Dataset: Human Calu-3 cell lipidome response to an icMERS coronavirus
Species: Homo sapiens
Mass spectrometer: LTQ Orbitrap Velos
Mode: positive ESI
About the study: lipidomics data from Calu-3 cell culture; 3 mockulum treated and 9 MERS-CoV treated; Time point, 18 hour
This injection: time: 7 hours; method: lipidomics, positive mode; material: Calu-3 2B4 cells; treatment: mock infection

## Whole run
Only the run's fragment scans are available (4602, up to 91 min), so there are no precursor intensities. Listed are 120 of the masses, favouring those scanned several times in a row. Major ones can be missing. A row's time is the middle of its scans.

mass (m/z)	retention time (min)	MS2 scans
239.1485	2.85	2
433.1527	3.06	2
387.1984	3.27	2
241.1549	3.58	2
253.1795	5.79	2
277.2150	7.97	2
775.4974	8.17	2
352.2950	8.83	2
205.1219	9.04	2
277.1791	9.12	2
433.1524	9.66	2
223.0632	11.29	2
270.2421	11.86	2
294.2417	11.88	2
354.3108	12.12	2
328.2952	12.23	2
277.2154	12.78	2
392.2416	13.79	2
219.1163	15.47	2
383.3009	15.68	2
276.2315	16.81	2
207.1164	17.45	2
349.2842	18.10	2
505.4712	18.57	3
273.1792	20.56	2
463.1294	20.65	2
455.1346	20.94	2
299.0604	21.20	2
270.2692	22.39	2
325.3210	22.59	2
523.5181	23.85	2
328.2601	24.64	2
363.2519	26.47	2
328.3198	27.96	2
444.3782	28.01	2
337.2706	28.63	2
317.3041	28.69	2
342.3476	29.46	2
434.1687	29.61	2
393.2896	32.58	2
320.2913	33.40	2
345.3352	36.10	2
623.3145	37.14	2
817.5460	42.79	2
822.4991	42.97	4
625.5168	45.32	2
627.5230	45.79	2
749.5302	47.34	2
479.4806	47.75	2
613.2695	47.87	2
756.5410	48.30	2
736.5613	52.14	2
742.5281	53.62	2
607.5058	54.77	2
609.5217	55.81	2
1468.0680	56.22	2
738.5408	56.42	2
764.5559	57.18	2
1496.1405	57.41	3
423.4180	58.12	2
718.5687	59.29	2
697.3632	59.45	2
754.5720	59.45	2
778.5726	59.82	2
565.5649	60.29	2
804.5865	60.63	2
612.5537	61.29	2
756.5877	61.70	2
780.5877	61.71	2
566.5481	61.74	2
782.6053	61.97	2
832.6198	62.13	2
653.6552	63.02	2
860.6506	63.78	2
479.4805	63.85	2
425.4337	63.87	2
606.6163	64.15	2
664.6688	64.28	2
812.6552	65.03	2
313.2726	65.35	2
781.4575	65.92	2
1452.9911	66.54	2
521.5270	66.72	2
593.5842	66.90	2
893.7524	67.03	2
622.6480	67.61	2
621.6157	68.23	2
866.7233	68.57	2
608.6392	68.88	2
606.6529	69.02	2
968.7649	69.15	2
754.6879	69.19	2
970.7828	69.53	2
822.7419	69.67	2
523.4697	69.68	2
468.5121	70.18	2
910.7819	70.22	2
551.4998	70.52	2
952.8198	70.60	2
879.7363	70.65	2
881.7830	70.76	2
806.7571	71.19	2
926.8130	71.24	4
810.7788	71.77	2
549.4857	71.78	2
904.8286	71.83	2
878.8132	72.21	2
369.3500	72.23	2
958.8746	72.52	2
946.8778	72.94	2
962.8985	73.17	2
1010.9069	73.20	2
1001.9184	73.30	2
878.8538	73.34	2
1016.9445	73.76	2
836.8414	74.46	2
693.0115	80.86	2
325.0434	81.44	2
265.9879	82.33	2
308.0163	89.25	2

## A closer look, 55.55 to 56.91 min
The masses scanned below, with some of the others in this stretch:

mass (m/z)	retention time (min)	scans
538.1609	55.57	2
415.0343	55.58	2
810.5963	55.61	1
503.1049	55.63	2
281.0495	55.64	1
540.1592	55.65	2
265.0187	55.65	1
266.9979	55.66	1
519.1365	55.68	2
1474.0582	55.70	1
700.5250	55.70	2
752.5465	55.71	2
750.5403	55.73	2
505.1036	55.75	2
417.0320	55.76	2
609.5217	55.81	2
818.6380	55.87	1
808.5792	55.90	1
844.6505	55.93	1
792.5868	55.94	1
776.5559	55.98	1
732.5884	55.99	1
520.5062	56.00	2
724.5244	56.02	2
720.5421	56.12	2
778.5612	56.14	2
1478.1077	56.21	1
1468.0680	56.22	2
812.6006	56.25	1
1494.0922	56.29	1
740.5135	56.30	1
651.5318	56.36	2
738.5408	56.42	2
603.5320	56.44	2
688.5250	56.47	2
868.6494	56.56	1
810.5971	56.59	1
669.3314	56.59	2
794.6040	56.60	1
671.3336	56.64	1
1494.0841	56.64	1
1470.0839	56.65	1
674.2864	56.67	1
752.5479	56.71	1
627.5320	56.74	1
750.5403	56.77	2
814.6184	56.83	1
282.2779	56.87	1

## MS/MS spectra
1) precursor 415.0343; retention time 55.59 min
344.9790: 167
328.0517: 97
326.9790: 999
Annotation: Reads as inorganic or metal-containing ion. Estimated probability 0.80.

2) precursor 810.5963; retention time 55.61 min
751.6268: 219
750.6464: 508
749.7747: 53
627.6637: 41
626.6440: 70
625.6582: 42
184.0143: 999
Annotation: Tentative composition C46H85NO8P+.

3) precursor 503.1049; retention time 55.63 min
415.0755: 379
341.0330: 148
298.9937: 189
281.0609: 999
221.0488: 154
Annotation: Reads as siloxane background ion. A better scan would help confirm this. Estimated probability 0.93.

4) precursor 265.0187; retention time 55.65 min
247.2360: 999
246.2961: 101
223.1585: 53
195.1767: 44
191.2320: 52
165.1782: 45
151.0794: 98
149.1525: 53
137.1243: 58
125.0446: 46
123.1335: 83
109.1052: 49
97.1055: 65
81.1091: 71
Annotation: Reads as inorganic or metal-containing ion. A better scan would help confirm this. Estimated probability 0.78.

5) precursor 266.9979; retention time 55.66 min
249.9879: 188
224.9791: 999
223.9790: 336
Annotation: Reads as inorganic or metal-containing ion. A better scan would help confirm this. Estimated probability 0.78.

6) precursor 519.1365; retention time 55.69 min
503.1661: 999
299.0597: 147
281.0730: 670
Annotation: Reads as siloxane background ion. A better scan would help confirm this. Estimated probability 0.93.

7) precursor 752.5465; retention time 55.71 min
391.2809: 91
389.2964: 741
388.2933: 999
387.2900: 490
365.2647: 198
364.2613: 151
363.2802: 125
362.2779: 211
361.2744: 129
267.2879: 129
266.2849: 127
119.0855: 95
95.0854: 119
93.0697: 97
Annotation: Fragments with one fitting formula: 119.0855 C9H11+, 95.0854 C7H11+, 93.0697 C7H9+. Formula: undetermined. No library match.

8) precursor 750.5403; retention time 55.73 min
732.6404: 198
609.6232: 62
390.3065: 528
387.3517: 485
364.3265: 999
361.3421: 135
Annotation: Composition C43H77NO7P+; not identified further. A better scan would help confirm this.

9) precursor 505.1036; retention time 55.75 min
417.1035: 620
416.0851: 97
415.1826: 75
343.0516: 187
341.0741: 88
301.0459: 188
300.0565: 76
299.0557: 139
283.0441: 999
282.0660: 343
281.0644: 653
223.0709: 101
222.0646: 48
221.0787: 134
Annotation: Reads as siloxane background ion. A better scan would help confirm this. Estimated probability 0.93.

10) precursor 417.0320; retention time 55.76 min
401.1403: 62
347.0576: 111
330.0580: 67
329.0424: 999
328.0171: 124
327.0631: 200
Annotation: Reads as inorganic or metal-containing ion. A better scan would help confirm this. Estimated probability 0.78.

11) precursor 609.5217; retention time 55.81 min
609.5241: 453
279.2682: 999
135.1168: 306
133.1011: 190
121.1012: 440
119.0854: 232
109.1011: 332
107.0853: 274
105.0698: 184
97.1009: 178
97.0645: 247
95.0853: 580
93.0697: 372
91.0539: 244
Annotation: Tentative formulas, best first: C41H69O3+, score 0.88. If right, neutral C41H68O3, [M+H]+. Assuming C41H69O3+: fragments: 279.2682 C19H35O+, 135.1168 C10H15+, 133.1011 C10H13+, 121.1012 C9H13+, 119.0854 C9H11+, 109.1011 C8H13+, 107.0853 C8H11+, 105.0698 C8H9+, 97.1009 C7H13+, 97.0645 C6H9O+, 95.0853 C7H11+, 93.0697 C7H9+, 91.0539 C7H7+. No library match.

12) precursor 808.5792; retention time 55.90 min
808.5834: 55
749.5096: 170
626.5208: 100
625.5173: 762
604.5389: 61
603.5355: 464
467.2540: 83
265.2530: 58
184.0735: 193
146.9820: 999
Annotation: Composition C44H84NNaO8P+; not identified further. Estimated probability 0.95. Class: Glycerophospholipids.
Peak formulas, by exact mass:
146.9820 C2H5NaO4P+
265.2530 C18H33O+
467.2540 C23H41NaO6P+
603.5355 C39H71O4+
749.5096 C41H75NaO8P+ loss of C3H9N
808.5834 C44H84NNaO8P+ (precursor)

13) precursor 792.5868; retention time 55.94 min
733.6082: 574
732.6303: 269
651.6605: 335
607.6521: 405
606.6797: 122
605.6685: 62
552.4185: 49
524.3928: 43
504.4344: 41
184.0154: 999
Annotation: Likely the lipid PC 38:4 (C46H84NO8P, [M+H-H2O]+). Much of the strong signal is not assigned to this ion.

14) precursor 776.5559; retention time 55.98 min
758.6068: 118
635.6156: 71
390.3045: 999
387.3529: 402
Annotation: Composition C45H79NO7P+; not identified further. Estimated probability 0.97. Class: Glycerophospholipids. A better scan would help confirm this.

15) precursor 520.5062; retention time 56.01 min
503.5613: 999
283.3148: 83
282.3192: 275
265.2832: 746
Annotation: Composition C34H66NO2+; not identified further. A better scan would help confirm this. Much of the strong signal is not assigned to this ion.

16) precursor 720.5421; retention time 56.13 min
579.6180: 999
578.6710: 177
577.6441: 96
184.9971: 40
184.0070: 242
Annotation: Tentative composition C39H77NO8P+. The selected precursor is its M+2 isotope peak.

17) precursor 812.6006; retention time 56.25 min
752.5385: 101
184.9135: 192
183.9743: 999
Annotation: Tentative composition C46H85NO8P+. The selected precursor is its M+2 isotope peak.

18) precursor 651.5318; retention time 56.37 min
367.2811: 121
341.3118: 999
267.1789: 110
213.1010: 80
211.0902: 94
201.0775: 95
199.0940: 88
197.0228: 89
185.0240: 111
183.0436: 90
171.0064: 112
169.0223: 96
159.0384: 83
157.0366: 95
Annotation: Composition C43H71O4+; not identified further. A better scan would help confirm this. Much of the strong signal is not assigned to this ion.

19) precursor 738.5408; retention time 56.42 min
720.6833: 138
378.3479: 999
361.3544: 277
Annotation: Composition C42H77NO7P+; not identified further. Estimated probability 0.98. Class: Glycerophospholipids. A better scan would help confirm this.

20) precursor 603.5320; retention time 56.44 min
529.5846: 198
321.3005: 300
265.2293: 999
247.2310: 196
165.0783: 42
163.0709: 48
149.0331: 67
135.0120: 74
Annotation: Composition C39H71O4+; not identified further. A better scan would help confirm this. Much of the strong signal is not assigned to this ion.

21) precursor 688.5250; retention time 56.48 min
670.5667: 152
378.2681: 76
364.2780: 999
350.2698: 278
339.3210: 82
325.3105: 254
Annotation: Likely formula C38H74NO7P ([M+H]+, ion C38H75NO7P+). Estimated probability 0.93. Class: Glycerophospholipids. A better scan would help confirm this.
Peak formulas, by exact mass:
325.3105 C21H41O2+
350.2698 C21H36NO3+

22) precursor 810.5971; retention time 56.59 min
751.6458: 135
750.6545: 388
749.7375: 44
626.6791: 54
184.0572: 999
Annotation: Tentative composition C46H85NO8P+.

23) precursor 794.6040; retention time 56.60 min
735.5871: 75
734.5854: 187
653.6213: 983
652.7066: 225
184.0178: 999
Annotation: Tentative composition C46H85NO7P+. A better scan would help confirm this. Much of the strong signal is not assigned to this ion.

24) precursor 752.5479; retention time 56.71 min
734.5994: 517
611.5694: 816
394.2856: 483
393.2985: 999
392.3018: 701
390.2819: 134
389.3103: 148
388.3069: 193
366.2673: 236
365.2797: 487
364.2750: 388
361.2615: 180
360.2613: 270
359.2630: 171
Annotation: Tentative composition C43H77NO7P+. The selected precursor is its M+2 isotope peak. Estimated probability 0.62.

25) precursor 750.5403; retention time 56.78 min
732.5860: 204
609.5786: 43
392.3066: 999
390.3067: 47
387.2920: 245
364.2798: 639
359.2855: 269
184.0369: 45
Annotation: Tentative composition C43H77NO7P+. Estimated probability 0.54.
Peak formulas, by exact mass:
184.0369 C4H11NO5P+
387.2920 C28H37N+•

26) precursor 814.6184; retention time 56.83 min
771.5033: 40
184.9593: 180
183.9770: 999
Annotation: Tentative composition C46H87NO8P+. The selected precursor is its M+2 isotope peak. Estimated probability 0.58.

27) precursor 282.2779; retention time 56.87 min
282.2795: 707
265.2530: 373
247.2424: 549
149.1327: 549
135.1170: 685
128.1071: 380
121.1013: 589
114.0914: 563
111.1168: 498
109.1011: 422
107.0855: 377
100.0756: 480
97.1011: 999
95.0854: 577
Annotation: Likely formula C18H35NO ([M+H]+, ion C18H36NO+). Estimated probability 0.80. Class: Fatty Acyls.
Peak formulas, by exact mass:
95.0854 C7H11+
97.1011 C7H13+
100.0756 C5H10NO+
107.0855 C8H11+
109.1011 C8H13+
111.1168 C8H15+
114.0914 C6H12NO+
121.1013 C9H13+
128.1071 C7H14NO+
135.1170 C10H15+
149.1327 C11H17+
247.2424 C18H31+ loss of H2O + NH3
265.2530 C18H33O+ loss of NH3
282.2795 C18H36NO+ (precursor)

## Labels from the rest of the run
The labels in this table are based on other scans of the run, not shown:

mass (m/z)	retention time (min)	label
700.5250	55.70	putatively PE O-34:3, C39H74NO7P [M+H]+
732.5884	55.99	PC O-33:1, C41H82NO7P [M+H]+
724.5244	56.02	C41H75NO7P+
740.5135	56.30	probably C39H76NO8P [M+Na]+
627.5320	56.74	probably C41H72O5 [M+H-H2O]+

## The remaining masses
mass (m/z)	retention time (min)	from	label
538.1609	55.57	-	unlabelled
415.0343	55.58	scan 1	probably an inorganic or metal-containing ion
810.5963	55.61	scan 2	tentatively C46H85NO8P+
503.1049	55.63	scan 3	probably a siloxane background ion
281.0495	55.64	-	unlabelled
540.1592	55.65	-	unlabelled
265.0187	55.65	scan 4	probably an inorganic or metal-containing ion
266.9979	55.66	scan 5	probably an inorganic or metal-containing ion
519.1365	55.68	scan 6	probably a siloxane background ion
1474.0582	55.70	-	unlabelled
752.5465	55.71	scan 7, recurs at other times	unlabelled (perhaps background, or a peak's tail)
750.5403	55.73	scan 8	probably C43H77NO7P+
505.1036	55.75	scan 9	probably a siloxane background ion
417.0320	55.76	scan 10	probably an inorganic or metal-containing ion
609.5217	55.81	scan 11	unlabelled
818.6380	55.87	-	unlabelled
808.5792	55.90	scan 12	C44H84NNaO8P+
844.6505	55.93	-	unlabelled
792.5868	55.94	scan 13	likely PC 38:4, C46H84NO8P [M+H-H2O]+ (the spectrum may be mixed)
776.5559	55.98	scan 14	probably C45H79NO7P+
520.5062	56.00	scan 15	probably C34H66NO2+ (the spectrum may be mixed)
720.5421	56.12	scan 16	perhaps an isotope peak of C39H77NO8P+
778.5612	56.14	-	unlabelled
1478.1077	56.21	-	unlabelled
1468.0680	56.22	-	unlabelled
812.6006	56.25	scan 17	perhaps an isotope peak of C46H85NO8P+
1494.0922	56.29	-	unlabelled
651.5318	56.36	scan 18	probably C43H71O4+ (the spectrum may be mixed)
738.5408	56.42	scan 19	probably C42H77NO7P+
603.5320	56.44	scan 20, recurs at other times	probably C39H71O4+ (the spectrum may be mixed) (perhaps background, or a peak's tail)
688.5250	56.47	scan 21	probably C38H74NO7P [M+H]+
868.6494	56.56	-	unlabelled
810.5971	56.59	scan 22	tentatively C46H85NO8P+
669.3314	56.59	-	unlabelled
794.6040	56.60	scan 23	tentatively C46H85NO7P+ (the spectrum may be mixed)
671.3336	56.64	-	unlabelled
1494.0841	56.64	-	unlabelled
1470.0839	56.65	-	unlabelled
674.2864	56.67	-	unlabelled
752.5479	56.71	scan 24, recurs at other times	perhaps an isotope peak of C43H77NO7P+ (perhaps background, or a peak's tail)
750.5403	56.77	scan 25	tentatively C43H77NO7P+
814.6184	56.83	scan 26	perhaps an isotope peak of C46H87NO8P+
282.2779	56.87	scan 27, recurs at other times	probably C18H35NO [M+H]+ (perhaps background, or a peak's tail)